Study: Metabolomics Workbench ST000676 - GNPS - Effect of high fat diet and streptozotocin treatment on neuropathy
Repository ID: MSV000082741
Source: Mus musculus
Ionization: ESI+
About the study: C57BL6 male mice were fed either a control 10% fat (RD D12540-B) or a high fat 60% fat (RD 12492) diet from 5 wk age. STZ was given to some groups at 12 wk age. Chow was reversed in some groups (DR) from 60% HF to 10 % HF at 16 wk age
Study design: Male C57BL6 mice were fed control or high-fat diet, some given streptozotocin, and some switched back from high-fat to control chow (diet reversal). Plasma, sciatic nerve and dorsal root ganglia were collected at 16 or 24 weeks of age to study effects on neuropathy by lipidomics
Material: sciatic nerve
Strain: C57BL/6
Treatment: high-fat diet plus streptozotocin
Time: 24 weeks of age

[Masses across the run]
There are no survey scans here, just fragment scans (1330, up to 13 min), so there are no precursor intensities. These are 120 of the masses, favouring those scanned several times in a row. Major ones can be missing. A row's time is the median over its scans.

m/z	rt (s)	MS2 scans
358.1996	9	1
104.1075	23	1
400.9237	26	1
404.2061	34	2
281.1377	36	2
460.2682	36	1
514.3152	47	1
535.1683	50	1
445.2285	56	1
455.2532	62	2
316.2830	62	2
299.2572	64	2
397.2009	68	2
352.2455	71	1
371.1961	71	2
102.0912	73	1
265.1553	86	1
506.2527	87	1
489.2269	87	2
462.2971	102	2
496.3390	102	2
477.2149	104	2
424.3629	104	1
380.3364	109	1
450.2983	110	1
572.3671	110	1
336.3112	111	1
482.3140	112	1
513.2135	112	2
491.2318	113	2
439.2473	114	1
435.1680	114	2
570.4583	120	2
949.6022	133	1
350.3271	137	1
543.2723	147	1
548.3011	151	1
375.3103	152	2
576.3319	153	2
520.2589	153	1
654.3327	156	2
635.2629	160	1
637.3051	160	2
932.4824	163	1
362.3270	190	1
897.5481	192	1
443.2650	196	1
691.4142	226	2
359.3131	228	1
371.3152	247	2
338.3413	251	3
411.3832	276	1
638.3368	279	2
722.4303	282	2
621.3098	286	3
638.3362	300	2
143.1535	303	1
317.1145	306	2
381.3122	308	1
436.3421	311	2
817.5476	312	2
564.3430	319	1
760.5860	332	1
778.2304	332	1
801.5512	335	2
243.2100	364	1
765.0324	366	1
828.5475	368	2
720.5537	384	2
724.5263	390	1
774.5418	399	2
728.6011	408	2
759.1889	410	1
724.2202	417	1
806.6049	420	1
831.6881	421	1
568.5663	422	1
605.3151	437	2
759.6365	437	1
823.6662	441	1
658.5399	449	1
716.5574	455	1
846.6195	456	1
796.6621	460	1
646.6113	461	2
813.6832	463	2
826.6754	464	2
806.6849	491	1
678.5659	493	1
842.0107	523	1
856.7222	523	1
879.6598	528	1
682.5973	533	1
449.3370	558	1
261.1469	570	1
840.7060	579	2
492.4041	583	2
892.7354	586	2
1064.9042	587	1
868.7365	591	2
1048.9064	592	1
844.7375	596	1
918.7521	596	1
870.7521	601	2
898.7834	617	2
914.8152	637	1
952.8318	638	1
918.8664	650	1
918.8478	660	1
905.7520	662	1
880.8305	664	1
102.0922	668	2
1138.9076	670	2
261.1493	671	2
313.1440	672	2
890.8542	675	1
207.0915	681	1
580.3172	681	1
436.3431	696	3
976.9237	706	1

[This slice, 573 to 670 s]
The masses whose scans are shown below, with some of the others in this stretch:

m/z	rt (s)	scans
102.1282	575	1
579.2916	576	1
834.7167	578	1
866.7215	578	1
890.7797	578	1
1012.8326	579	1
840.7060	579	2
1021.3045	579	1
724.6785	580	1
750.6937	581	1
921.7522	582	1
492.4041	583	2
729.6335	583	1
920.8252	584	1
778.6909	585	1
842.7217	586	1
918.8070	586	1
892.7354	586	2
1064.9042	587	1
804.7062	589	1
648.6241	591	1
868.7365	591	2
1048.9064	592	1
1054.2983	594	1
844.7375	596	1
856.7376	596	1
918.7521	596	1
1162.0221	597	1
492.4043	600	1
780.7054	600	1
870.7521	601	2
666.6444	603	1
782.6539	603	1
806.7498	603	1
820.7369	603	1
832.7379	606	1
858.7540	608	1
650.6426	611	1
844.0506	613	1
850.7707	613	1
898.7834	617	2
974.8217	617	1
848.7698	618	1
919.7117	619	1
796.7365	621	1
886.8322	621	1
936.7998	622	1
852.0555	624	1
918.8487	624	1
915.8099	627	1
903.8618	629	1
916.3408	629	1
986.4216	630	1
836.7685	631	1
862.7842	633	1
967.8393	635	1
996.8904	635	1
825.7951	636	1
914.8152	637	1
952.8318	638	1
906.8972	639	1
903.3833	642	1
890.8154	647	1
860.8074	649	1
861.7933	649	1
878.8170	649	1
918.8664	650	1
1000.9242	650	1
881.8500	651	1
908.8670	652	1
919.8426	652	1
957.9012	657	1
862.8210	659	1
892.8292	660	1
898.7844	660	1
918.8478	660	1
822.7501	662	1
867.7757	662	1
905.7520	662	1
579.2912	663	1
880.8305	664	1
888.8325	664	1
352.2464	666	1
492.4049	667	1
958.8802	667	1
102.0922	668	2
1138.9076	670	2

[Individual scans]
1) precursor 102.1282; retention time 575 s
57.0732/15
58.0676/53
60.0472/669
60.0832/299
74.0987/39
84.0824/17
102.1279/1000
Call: Ion formula probably C6H16N+.

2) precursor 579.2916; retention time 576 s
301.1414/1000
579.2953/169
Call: Ion formula probably C32H44NaO8+.

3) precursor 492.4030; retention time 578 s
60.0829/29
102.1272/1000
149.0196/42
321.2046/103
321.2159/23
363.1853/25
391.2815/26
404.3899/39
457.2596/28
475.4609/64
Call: Formula candidates: C30H54NO4+ 0.74. If right, neutral C30H53NO4, [M+H]+. Under C30H54NO4+: fragments: 321.2046 C19H29O4+, 102.1272 C6H16N+.

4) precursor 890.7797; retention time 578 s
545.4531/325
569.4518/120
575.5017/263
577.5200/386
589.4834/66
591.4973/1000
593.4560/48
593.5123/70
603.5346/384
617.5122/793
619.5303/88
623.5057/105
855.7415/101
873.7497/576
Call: Ion formula probably C55H104NO7+.
Peak formulas, by exact mass:
- 545.4531 = C35H61O4+
- 575.5017 = C37H67O4+
- 577.5200 = C37H69O4+
- 589.4834 = C37H65O5+
- 591.4973 = C37H67O5+
- 593.5123 = C37H69O5+
- 603.5346 = C39H71O4+
- 617.5122 = C39H69O5+
- 619.5303 = C39H71O5+
- 855.7415 = C55H99O6+ loss of H2O + NH3
- 873.7497 = C55H101O7+ loss of NH3

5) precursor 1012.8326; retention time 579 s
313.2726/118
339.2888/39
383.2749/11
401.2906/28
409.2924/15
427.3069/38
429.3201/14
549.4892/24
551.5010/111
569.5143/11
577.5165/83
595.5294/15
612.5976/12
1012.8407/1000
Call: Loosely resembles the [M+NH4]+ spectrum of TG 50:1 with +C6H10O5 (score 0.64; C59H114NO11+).

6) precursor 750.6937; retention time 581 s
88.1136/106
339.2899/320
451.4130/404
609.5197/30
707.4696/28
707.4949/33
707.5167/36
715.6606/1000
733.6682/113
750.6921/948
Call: Composition C47H92NO5+; not identified further. Likely class: Glycerolipids.
Peak formulas, by exact mass:
- 339.2899 = C21H39O3+
- 451.4130 = C29H55O3+
- 715.6606 = C47H87O4+ loss of H2O + NH3
- 733.6682 = C47H89O5+ loss of NH3
- 750.6921 = C47H92NO5+ (precursor)

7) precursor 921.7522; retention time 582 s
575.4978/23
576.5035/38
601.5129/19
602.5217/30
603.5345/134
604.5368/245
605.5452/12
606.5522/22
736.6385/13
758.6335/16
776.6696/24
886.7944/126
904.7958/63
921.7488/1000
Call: Ion formula probably C57H102NaO7+.
Peak formulas, by exact mass:
- 575.4978 = C35H68NaO4+
- 601.5129 = C37H70NaO4+
- 605.5452 = C37H74NaO4+
- 921.7488 = C57H102NaO7+ (precursor)

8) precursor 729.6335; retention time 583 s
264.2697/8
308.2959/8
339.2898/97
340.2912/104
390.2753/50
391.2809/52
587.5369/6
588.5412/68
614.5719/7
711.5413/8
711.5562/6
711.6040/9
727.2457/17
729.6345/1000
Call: Composition C45H86NaO5+; not identified further. Likely class: Glycerolipids. Another ion of the same compound would help confirm this.
Peak formulas, by exact mass:
- 339.2898 = C21H39O3+
- 391.2809 = C22H40NaO4+
- 729.6345 = C45H86NaO5+ (precursor)

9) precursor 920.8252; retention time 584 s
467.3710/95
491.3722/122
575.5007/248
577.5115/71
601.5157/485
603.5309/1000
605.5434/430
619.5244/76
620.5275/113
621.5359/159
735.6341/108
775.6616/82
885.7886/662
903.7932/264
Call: Ion formula probably C57H110NO7+.
Peak formulas, by exact mass:
- 467.3710 = C28H51O5+
- 491.3722 = C30H51O5+
- 575.5007 = C37H67O4+
- 603.5309 = C39H71O4+
- 620.5275 = C38H70NO5+
- 735.6341 = C45H85NO6+•
- 885.7886 = C57H105O6+ loss of H2O + NH3

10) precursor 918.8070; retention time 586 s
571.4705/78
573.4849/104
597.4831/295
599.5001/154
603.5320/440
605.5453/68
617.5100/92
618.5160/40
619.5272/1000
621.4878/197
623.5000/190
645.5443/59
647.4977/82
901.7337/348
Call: Ion formula probably C57H108NO7+.
Peak formulas, by exact mass:
- 573.4849 = C37H65O4+
- 603.5320 = C39H71O4+
- 617.5100 = C39H69O5+
- 619.5272 = C39H71O5+
- 645.5443 = C41H73O5+

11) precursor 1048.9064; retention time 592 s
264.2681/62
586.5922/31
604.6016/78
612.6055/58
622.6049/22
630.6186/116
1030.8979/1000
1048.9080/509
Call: Ion formula probably C64H122NO9+. Likely class: Sphingolipids.
Peak formulas, by exact mass:
- 264.2681 = C18H34N+
- 604.6016 = C40H78NO2+
- 612.6055 = C42H78NO+
- 630.6186 = C42H80NO2+
- 1030.8979 = C64H120NO8+ loss of H2O
- 1048.9080 = C64H122NO9+ (precursor)

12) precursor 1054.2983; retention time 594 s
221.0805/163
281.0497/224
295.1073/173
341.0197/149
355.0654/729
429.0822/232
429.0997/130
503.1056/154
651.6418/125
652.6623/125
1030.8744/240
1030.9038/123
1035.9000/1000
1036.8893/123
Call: Reads as siloxane background ion.

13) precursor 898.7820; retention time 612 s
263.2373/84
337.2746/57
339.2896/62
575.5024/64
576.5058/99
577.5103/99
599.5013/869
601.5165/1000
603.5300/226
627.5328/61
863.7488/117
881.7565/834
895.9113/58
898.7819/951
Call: [M+NH4]+ of TG 54:5, C57H100O6 (rule-based lipid annotation). Only the total of carbons and double bonds is known.
Peak formulas, by exact mass:
- 263.2373 = C18H31O+
- 337.2746 = C21H37O3+
- 339.2896 = C21H39O3+
- 575.5024 = C37H67O4+
- 599.5013 = C39H67O4+
- 601.5165 = C39H69O4+
- 627.5328 = C41H71O4+
- 863.7488 = C57H99O5+ loss of H2O + NH3
- 881.7565 = C57H101O6+ loss of NH3
- 898.7819 = C57H104NO6+ (precursor)

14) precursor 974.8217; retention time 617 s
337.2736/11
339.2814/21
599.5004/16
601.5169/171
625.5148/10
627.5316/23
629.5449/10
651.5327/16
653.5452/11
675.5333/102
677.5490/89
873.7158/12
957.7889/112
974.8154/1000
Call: C63H108NO6+; most likely C63H104O6 as [M+NH4]+. No structure assigned. Likely class: Glycerolipids.
Peak formulas, by exact mass:
- 337.2736 = C21H37O3+
- 599.5004 = C39H67O4+
- 601.5169 = C39H69O4+
- 625.5148 = C41H69O4+
- 627.5316 = C41H71O4+
- 651.5327 = C43H71O4+
- 675.5333 = C45H71O4+
- 677.5490 = C45H73O4+
- 957.7889 = C63H105O6+ loss of NH3
- 974.8154 = C63H108NO6+ (precursor)

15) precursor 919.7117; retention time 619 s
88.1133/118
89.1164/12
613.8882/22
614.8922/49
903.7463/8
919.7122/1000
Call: Comes out with scan 13, and the two masses fit one molecule, C57H100O6, as [M+NH4]+ there and [M+K]+ here. That would make the ion C57H100KO6+.

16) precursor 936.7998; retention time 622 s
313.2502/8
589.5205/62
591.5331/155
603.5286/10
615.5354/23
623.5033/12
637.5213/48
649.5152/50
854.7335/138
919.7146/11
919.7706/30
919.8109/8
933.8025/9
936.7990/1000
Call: Composition C60H106NO6+; not identified further. Likely class: Glycerolipids. This scan alone may not settle the call.
Peak formulas, by exact mass:
- 591.5331 = C38H71O4+
- 615.5354 = C40H71O4+
- 623.5033 = C41H67O4+
- 637.5213 = C42H69O4+
- 649.5152 = C43H69O4+
- 919.7706 = C60H103O6+ loss of NH3
- 936.7990 = C60H106NO6+ (precursor)

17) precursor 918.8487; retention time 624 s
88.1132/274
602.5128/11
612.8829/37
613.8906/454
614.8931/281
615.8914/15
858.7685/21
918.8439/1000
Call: Ion formula probably C58H112NO6+.

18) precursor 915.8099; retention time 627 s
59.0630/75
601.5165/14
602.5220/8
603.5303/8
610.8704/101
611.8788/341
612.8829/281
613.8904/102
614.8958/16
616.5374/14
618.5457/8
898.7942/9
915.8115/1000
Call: Composition C57H107N2O6+; not identified further. Another ion of the same compound would help confirm this.

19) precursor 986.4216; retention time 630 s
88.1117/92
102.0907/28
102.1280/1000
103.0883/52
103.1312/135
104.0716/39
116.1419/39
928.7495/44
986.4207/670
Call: Low-mass fragments fit 102.1280 C6H16N+, 88.1117 C5H14N+.

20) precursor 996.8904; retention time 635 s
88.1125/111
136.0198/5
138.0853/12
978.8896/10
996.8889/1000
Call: Ion formula probably C64H118NO6+. Likely class: Glycerolipids. This scan alone may not settle the call.

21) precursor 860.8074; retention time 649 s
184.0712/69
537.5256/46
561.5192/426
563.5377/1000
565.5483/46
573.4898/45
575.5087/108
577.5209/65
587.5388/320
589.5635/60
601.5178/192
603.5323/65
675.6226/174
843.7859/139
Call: Ion formula probably C55H106NO5+.
Peak formulas, by exact mass:
- 537.5256 = C35H69O3+
- 563.5377 = C37H71O3+
- 577.5209 = C37H69O4+
- 587.5388 = C39H71O3+
- 603.5323 = C39H71O4+

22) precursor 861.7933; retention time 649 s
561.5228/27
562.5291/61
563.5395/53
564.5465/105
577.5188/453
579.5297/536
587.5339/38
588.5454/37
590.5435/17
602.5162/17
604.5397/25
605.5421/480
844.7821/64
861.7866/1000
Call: Composition C55H105O6+; not identified further.

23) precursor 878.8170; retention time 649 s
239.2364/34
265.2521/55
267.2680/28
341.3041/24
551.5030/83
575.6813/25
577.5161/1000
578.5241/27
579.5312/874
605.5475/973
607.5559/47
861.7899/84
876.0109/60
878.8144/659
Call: Lipid: TG 52:1 (C55H104O6, [M+NH4]+).
Peak formulas, by exact mass:
- 265.2521 = C18H33O+
- 551.5030 = C35H67O4+
- 577.5161 = C37H69O4+
- 579.5312 = C37H71O4+
- 605.5475 = C39H73O4+
- 861.7899 = C55H105O6+ loss of NH3
- 878.8144 = C55H108NO6+ (precursor)

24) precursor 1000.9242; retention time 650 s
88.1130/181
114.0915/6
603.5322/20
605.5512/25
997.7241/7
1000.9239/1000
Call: Ion formula probably C64H122NO6+.

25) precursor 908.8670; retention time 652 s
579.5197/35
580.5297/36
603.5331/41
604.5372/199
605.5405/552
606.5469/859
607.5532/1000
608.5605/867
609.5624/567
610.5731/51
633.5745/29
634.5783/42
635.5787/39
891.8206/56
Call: Composition C57H114NO6+; not identified further.

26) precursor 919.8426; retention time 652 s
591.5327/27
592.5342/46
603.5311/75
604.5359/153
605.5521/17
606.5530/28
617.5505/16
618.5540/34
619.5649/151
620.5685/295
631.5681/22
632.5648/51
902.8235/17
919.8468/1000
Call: Ion formula probably C57H111N2O6+. Another ion of the same compound would help confirm this.
Peak formulas, by exact mass:
- 605.5521 = C39H73O4+
- 617.5505 = C40H73O4+
- 619.5649 = C40H75O4+
- 631.5681 = C41H75O4+
- 919.8468 = C57H111N2O6+ (precursor)

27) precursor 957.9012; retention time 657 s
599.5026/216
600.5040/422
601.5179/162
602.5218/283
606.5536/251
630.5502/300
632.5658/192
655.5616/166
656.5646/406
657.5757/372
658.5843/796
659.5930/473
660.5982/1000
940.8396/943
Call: Ion formula probably C62H118NO5+. The selected precursor is its M+1 isotope peak.

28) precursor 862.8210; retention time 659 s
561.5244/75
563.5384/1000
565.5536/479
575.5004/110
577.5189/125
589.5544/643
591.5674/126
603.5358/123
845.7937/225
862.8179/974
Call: Tentative: TG O-52:2 (C55H104O5, [M+NH4]+). Only the total of carbons and double bonds is known.
Peak formulas, by exact mass:
- 561.5244 = C37H69O3+
- 563.5384 = C37H71O3+
- 565.5536 = C37H73O3+
- 589.5544 = C39H73O3+
- 591.5674 = C39H75O3+
- 862.8179 = C55H108NO5+ (precursor)

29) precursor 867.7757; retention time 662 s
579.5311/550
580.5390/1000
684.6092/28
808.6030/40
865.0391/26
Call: Elutes with scan 28, and together they fit one molecule, C55H104O5, as [M+NH4]+ there and [M+Na]+ here. So this ion is probably C55H104NaO5+.

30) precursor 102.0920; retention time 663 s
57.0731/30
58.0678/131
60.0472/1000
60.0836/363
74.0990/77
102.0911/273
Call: Ion formula probably C5H12NO+.

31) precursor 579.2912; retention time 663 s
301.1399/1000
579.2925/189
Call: Composition C32H44NaO8+; not identified further. This scan alone may not settle the call.
Peak formulas, by exact mass:
- 301.1399 = C16H22NaO4+
- 579.2925 = C32H44NaO8+ (precursor)

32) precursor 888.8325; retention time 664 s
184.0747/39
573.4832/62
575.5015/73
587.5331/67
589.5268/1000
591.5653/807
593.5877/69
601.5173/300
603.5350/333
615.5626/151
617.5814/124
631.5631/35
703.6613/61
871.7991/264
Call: Ion formula probably C57H110NO5+. This scan alone may not settle the call.

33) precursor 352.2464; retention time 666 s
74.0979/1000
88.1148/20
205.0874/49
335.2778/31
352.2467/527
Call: Ion formula probably C20H34NO4+. This scan alone may not settle the call.

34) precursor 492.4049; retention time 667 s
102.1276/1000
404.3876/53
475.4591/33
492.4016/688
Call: Ion formula probably C30H54NO4+.
Peak formulas, by exact mass:
- 102.1276 = C6H16N+
- 404.3876 = C27H50NO+ loss of C3H4O3
- 492.4016 = C30H54NO4+ (precursor)

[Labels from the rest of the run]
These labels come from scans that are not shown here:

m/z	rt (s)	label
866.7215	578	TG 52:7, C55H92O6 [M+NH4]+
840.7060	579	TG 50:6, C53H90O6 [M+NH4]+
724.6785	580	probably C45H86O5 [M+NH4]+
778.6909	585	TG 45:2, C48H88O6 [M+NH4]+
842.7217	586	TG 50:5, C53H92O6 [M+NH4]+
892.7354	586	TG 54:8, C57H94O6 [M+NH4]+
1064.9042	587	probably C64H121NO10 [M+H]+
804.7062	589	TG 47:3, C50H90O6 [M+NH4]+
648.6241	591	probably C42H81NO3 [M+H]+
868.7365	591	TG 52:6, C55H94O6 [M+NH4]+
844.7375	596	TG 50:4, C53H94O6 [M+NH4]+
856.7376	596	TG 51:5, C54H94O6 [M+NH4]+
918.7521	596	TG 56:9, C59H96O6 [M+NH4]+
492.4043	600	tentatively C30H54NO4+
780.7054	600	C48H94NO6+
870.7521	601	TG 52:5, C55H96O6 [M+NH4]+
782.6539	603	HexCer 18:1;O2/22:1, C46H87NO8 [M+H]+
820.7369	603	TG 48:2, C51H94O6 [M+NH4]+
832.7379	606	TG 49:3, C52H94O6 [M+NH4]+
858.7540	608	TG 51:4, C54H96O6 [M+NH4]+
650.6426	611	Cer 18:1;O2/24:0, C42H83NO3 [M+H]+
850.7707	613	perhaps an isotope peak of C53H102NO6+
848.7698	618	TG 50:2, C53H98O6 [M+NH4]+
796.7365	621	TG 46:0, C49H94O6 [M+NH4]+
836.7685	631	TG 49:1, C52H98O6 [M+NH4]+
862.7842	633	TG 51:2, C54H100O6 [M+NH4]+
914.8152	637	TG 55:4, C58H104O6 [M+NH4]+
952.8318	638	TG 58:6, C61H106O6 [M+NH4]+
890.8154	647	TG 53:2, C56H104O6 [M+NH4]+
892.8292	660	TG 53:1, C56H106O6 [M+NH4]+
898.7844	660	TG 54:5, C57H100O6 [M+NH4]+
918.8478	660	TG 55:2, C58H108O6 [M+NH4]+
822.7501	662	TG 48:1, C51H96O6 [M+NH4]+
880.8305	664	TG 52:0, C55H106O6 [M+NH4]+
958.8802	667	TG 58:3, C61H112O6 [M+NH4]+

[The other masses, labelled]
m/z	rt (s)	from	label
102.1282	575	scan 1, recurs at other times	tentatively C6H16N+ (perhaps background, or a peak's tail)
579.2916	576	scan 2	tentatively C32H44NaO8+
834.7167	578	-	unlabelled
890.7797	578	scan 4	tentatively C55H104NO7+
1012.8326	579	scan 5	unlabelled
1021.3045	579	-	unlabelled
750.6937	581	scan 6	C47H92NO5+
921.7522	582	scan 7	tentatively C57H102NaO7+
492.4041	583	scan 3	unlabelled
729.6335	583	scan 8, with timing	probably [M+Na]+ of the molecule that gives 724.6785 (C45H86O5)
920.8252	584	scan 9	tentatively C57H110NO7+
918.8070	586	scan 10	tentatively C57H108NO7+
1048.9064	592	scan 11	tentatively C64H122NO9+
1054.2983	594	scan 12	probably a siloxane background ion
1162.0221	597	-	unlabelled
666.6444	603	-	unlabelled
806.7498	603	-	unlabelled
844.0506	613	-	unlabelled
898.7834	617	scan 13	TG 54:5, C57H100O6 [M+NH4]+
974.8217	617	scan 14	probably C63H104O6 [M+NH4]+
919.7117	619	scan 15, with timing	probably [M+K]+ of the molecule that gives 898.7834 (TG 54:5)
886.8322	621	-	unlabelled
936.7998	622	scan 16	probably C60H106NO6+
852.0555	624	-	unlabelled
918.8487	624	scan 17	tentatively C58H112NO6+
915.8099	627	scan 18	probably C57H107N2O6+
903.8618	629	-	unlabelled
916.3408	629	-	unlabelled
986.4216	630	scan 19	unlabelled
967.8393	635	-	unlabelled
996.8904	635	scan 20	tentatively C64H118NO6+
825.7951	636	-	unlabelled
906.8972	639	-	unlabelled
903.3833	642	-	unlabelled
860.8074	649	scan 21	tentatively C55H106NO5+
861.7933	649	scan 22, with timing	probably [M+H]+ of the molecule that gives 878.8170 (TG 52:1)
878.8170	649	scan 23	TG 52:1, C55H104O6 [M+NH4]+
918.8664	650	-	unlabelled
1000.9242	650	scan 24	tentatively C64H122NO6+
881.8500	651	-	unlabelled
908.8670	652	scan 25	probably C57H114NO6+
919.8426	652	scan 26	tentatively C57H111N2O6+
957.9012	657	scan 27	perhaps an isotope peak of C62H118NO5+
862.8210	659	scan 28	tentatively TG O-52:2 or an isomer, C55H104O5 [M+NH4]+
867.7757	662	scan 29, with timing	probably [M+Na]+ of the molecule that gives 862.8210 (tentatively TG O-52:2 or an isomer)
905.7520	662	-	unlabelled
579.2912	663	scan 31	probably C32H44NaO8+
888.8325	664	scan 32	tentatively C57H110NO5+
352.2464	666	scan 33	tentatively C20H34NO4+
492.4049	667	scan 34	tentatively C30H54NO4+
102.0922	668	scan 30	tentatively C5H12NO+
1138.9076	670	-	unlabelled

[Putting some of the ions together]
- At 580 s, 2 masses probably come from one molecule, C45H86O5: 724.6785 [M+NH4]+ and 729.6335 [M+Na]+.
- At 617 s, 2 masses probably come from one molecule, TG 54:5 (C57H100O6): 898.7834 [M+NH4]+ and 919.7117 [M+K]+.
- At 649 s, 2 masses probably come from one molecule, TG 52:1 (C55H104O6): 878.8170 [M+NH4]+ and 861.7933 [M+H]+.
- At 659 s, 2 masses probably come from one molecule, tentatively TG O-52:2 or an isomer (C55H104O5): 862.8210 [M+NH4]+ and 867.7757 [M+Na]+.